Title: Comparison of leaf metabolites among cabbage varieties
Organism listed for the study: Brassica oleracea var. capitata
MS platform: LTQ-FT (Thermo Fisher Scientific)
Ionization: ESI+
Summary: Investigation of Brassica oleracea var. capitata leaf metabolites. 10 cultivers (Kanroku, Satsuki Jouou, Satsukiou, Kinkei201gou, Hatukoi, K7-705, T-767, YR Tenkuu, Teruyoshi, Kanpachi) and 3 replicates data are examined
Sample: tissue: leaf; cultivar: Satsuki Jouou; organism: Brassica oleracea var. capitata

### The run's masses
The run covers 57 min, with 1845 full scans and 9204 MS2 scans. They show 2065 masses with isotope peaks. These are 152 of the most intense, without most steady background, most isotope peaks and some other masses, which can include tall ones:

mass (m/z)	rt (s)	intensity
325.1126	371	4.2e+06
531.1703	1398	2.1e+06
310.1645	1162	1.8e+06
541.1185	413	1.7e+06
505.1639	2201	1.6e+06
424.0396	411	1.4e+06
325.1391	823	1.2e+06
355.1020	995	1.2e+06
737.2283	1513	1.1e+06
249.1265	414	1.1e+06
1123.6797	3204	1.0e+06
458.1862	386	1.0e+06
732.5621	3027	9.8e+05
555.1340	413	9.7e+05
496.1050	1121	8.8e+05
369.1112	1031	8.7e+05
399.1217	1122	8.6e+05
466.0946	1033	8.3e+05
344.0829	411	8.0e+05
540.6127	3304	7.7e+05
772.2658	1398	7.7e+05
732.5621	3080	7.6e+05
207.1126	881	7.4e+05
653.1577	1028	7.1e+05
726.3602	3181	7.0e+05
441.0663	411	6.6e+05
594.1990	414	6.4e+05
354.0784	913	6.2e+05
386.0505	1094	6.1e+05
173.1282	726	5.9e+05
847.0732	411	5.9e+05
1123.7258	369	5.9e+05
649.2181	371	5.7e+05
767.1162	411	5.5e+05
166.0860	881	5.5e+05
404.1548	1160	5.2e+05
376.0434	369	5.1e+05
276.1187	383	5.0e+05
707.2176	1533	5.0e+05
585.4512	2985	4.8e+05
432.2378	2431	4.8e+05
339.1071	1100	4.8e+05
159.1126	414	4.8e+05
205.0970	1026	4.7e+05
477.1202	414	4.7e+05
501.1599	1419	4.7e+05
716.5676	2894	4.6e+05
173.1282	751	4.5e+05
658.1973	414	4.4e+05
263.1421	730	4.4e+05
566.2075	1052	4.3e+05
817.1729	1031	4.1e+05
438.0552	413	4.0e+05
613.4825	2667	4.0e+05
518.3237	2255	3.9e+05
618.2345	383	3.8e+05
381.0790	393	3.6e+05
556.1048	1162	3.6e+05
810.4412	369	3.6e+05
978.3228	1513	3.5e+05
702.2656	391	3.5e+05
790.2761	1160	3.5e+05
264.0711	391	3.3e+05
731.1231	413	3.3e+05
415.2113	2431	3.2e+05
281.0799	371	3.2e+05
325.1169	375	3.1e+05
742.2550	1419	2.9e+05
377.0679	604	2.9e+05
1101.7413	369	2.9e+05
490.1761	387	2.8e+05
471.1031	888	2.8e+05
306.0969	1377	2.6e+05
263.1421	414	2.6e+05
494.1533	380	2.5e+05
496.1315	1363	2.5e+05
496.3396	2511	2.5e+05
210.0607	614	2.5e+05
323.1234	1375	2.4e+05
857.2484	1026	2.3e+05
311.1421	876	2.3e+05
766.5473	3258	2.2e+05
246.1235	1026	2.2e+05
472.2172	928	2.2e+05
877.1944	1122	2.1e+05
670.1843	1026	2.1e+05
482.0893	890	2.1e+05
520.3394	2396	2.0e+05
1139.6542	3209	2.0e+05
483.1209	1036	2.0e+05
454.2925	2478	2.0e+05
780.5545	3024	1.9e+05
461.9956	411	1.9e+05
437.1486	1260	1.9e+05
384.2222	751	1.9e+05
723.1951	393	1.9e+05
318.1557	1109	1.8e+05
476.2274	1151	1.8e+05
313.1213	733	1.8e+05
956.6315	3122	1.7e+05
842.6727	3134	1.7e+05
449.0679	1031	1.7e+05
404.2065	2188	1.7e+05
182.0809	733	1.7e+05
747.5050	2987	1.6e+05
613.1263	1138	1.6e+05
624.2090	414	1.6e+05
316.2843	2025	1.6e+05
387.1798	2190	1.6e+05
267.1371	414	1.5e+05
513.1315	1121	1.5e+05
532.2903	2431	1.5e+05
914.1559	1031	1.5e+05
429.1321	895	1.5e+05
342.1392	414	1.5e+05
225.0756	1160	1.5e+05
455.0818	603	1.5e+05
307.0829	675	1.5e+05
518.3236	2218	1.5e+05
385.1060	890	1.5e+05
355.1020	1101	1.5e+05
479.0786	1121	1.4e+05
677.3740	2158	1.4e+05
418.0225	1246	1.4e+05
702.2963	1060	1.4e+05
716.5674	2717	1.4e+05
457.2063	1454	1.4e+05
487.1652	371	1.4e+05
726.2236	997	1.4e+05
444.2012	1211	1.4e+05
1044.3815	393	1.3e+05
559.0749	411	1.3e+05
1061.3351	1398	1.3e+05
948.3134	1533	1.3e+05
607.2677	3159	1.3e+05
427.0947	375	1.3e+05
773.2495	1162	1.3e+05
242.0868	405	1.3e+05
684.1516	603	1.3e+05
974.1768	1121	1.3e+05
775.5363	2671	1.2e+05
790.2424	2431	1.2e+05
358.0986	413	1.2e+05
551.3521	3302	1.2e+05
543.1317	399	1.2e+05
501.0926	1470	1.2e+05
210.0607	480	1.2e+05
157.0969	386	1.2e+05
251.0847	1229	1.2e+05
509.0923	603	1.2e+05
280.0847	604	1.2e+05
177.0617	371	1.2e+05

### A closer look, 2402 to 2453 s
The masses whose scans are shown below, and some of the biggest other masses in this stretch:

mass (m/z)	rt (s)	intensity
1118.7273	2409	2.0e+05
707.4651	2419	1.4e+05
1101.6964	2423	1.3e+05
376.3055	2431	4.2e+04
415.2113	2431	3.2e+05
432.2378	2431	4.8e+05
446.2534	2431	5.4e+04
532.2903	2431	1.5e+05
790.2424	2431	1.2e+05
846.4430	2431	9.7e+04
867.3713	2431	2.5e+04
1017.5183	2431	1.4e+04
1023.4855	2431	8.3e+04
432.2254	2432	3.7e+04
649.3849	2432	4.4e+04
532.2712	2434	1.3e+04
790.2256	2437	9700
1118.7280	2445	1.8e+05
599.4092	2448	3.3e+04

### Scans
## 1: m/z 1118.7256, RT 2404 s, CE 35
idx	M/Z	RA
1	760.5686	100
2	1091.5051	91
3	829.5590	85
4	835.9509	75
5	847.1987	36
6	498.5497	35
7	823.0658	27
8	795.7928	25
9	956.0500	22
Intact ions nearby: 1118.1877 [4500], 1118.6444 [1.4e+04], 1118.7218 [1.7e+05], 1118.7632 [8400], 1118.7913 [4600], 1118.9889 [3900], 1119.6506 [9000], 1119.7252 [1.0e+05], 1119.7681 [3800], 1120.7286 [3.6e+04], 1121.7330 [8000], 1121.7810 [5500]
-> Best ion formula, uncertain: C60H96N9O11+. This ion alone may not settle the call. Much of the strong signal is not assigned to this ion.

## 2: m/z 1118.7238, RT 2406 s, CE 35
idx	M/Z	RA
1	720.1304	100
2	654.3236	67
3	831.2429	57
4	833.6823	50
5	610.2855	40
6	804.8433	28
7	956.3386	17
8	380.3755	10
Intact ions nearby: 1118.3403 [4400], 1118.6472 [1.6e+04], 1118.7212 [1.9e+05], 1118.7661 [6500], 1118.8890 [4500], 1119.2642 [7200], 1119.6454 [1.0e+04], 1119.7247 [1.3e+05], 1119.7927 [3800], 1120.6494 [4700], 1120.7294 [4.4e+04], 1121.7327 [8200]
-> Best ion formula, uncertain: C60H96N9O11+. This ion alone may not settle the call. Much of the strong signal is not assigned to this ion.

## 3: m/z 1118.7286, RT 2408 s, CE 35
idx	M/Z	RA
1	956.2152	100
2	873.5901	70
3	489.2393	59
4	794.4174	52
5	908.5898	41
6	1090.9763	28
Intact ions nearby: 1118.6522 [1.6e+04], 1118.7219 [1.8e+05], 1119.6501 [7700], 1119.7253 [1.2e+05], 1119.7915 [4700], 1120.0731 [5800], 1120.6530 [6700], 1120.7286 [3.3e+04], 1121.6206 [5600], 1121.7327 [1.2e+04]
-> Best ion formula, uncertain: C60H96N9O11+. This ion alone may not settle the call. (p = 0.67)

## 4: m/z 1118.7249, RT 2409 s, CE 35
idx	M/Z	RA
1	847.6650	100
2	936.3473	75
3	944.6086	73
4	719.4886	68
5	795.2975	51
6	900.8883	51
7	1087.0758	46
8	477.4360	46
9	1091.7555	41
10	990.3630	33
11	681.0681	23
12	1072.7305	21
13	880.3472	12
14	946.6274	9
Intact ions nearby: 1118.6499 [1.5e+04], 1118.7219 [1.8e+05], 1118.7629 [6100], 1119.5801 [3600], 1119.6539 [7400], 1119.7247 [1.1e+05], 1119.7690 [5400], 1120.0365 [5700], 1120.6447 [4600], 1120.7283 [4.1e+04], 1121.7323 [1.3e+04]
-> Best ion formula, uncertain: C60H96N9O11+. This ion alone may not settle the call. Much of the strong signal is not assigned to this ion.

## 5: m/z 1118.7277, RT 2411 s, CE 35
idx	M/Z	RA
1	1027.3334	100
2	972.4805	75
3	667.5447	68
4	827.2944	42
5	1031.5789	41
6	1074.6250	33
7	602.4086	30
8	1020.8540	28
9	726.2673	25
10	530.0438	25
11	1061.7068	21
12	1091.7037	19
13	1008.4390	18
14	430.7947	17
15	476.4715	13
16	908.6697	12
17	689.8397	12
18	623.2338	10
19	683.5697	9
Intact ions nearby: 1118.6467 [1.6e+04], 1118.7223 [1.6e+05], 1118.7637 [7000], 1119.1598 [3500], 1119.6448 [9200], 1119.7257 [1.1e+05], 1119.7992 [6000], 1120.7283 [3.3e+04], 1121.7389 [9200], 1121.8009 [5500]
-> Best ion formula, uncertain: C60H96N9O11+. This ion alone may not settle the call. Much of the strong signal is not assigned to this ion.

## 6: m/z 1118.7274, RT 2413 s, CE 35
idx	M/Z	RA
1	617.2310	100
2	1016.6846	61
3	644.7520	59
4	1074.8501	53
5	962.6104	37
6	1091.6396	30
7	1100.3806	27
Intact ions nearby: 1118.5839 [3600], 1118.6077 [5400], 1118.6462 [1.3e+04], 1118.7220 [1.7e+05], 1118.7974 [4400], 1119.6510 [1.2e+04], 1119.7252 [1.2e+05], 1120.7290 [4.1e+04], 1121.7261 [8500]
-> Best ion formula, uncertain: C60H96N9O11+. This ion alone may not settle the call. (p = 0.73)

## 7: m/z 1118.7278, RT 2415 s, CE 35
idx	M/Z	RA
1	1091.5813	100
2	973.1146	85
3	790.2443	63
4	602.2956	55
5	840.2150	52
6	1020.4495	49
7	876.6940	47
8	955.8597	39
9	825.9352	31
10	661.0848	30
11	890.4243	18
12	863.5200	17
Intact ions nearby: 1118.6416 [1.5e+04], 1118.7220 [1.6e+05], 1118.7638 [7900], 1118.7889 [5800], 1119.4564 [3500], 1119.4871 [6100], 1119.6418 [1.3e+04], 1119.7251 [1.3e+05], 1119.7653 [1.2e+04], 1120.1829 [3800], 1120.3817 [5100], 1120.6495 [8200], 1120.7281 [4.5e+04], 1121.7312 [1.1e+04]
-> Best ion formula, uncertain: C60H96N9O11+. This ion alone may not settle the call. Much of the strong signal is not assigned to this ion.

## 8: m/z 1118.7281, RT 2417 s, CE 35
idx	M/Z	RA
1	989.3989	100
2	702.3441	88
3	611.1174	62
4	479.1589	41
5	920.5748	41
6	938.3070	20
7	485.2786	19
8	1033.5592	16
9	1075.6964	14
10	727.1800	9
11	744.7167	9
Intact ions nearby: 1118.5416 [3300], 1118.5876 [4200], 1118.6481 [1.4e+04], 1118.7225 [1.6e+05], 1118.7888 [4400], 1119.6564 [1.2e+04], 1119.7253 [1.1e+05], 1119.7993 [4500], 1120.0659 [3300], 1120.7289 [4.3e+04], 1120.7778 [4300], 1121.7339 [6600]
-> Best ion formula, uncertain: C60H96N9O11+. This ion alone may not settle the call.

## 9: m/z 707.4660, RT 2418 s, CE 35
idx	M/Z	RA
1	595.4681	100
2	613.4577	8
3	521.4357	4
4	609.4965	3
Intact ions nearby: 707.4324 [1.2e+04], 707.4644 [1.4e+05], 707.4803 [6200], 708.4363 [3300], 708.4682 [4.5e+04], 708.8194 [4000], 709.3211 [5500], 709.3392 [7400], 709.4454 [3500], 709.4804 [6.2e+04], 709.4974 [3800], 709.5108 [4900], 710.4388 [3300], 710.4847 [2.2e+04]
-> Tentatively the lipid PA 37:6 (C40H67O8P, [M+H]+). (p = 0.57)

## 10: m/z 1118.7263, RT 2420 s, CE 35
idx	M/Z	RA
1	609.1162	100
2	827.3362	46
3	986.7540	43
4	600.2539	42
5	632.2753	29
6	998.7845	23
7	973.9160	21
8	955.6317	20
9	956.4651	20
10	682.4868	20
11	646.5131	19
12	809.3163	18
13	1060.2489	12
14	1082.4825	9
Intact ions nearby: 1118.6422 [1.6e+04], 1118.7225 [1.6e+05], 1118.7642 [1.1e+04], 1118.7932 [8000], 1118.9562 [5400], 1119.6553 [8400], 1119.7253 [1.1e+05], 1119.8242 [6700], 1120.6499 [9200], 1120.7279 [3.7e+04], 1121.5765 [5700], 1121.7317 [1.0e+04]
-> Best ion formula, uncertain: C60H96N9O11+. This ion alone may not settle the call. Much of the strong signal is not assigned to this ion.

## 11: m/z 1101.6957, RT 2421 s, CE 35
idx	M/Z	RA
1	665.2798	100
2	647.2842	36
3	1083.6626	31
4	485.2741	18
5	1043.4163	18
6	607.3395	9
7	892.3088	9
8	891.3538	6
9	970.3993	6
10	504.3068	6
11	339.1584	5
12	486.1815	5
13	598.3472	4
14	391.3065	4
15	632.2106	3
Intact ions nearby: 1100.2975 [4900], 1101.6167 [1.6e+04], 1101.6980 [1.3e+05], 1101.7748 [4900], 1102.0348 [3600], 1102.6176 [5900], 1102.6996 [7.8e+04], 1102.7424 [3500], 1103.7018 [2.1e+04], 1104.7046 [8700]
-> [M+H]+ of C60H92N8O11; a weak lead is Aureobasidin A, CCC(C)C1NC(=O)C2CCCN2C(=O)C(Cc2ccccc2)N(C)C(=O)C(Cc2ccccc2)NC(=O)C(C(C)C)N(C)C(=O)C(C(C)CC)OC(=O)C(C(C)(C)O)N(C)C(=O)C(CC(C)C)NC(=O)C(C(C)C)N(C)C1=O or something close to it. (p = 0.52). Likely class: Peptidomimetics. A better scan would help confirm this.
Assigned peaks:
665.2798 = C34H41N4O10+

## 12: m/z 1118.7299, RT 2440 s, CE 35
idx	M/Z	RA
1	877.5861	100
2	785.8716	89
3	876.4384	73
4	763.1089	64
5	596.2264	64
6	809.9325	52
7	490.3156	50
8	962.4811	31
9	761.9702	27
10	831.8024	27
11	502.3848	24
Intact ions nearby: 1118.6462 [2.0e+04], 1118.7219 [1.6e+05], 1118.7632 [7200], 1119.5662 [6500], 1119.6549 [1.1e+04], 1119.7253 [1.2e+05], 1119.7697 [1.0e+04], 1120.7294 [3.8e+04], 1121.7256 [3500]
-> Best ion formula, uncertain: C60H96N9O11+. This ion alone may not settle the call. Much of the strong signal is not assigned to this ion.

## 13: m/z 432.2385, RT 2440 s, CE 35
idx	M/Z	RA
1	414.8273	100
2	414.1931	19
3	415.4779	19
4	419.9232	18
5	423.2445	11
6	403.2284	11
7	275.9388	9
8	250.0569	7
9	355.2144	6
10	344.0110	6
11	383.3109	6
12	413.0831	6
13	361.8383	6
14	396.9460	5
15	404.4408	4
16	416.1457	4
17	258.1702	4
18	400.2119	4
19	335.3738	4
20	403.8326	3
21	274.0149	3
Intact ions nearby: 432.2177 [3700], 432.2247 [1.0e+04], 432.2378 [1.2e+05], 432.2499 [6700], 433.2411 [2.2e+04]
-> Best ion formula, uncertain: C24H34NO6+. A better scan would help confirm this. Much of the strong signal is not assigned to this ion.

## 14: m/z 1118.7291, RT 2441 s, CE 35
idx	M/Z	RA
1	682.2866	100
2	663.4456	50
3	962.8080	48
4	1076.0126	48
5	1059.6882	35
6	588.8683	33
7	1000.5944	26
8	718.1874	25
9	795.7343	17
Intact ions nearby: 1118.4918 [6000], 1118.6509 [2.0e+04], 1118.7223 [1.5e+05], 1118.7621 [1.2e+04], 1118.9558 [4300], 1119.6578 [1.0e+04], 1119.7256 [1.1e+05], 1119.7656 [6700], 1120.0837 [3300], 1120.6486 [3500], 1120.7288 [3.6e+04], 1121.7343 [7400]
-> Best ion formula, uncertain: C60H96N9O11+. This ion alone may not settle the call. (p = 0.78).
Assigned peaks:
682.2866 = C32H40N7O10+
1000.5944 = C56H82N5O11+
1059.6882 = C58H91N8O10+ loss of C2H5NO

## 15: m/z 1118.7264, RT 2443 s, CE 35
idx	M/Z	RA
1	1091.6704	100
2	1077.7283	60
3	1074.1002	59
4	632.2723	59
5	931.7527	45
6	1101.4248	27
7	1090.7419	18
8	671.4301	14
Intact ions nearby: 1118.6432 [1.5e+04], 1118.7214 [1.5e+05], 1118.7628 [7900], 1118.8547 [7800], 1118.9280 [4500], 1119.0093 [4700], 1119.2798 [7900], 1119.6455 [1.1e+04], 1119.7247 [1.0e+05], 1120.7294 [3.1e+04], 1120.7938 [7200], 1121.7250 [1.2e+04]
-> Best ion formula, uncertain: C60H96N9O11+. This ion alone may not settle the call.

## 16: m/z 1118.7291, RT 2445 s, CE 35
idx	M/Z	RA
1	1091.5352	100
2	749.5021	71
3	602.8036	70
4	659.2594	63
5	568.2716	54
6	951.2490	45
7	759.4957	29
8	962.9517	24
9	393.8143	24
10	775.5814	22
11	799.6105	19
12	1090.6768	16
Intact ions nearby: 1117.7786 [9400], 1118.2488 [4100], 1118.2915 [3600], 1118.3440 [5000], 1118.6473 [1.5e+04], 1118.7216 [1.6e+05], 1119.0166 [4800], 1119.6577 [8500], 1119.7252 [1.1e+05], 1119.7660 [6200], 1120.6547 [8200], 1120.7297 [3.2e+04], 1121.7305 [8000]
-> Best ion formula, uncertain: C60H96N9O11+. This ion alone may not settle the call. Much of the strong signal is not assigned to this ion.

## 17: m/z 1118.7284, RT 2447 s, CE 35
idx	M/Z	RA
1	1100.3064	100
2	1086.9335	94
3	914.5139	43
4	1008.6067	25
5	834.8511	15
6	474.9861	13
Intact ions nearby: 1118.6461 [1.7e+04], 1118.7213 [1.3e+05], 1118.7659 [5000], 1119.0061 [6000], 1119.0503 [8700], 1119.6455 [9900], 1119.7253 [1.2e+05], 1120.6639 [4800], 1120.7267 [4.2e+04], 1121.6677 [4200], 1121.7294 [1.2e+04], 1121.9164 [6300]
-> Best ion formula, uncertain: C60H96N9O11+. This ion alone may not settle the call. Much of the strong signal is not assigned to this ion.

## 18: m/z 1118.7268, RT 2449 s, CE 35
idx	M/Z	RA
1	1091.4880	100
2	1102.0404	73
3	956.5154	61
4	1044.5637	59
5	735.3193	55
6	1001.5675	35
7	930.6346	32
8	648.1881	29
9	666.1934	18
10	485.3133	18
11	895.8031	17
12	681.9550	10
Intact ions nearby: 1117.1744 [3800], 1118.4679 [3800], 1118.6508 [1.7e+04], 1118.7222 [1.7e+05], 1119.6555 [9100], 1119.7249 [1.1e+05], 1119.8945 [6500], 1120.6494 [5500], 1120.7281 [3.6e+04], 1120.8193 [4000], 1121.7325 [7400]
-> Best ion formula, uncertain: C60H96N9O11+. This ion alone may not settle the call. Much of the strong signal is not assigned to this ion.

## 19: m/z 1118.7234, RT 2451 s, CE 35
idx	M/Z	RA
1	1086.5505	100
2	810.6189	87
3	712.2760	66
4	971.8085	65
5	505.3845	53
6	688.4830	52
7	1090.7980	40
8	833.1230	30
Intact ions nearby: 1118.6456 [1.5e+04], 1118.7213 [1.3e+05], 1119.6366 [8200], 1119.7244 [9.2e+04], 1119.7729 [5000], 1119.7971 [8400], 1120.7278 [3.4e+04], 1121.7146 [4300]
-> Best ion formula, uncertain: C60H96N9O11+. This ion alone may not settle the call. (p = 0.80)

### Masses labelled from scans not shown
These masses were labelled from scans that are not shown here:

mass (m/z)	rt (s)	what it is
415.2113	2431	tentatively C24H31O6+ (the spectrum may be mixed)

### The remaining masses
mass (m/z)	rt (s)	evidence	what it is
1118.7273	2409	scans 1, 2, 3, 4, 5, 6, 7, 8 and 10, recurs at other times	tentatively C60H96N9O11+ (the spectrum may be mixed) (perhaps background, or a peak's tail)
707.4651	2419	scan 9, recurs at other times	tentatively PA 37:6, C40H67O8P [M+H]+ (perhaps background, or a peak's tail)
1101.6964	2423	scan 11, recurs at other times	tentatively Aureobasidin A or an isomer, C60H92N8O11 [M+H]+ (perhaps background, or a peak's tail)
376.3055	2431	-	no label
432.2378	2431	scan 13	tentatively C24H34NO6+ (the spectrum may be mixed), which with 846.4430 and 867.3713 fits [M+NH4]+ of C24H30O6
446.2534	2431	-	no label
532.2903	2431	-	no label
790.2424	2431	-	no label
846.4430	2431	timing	probably [2M+NH4]+ of the molecule that gives 432.2378 (tentatively C24H30O6)
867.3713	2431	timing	probably [2M+K]+ of the molecule that gives 432.2378 (tentatively C24H30O6)
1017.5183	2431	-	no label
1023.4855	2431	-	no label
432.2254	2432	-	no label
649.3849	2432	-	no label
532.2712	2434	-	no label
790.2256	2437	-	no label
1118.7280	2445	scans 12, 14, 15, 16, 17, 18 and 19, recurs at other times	tentatively C60H96N9O11+ (the spectrum may be mixed) (perhaps background, or a peak's tail)
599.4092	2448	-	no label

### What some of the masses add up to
- At 2431 s, 3 masses probably come from one molecule, C24H30O6: 432.2378 [M+NH4]+, 846.4430 [2M+NH4]+ and 867.3713 [2M+K]+.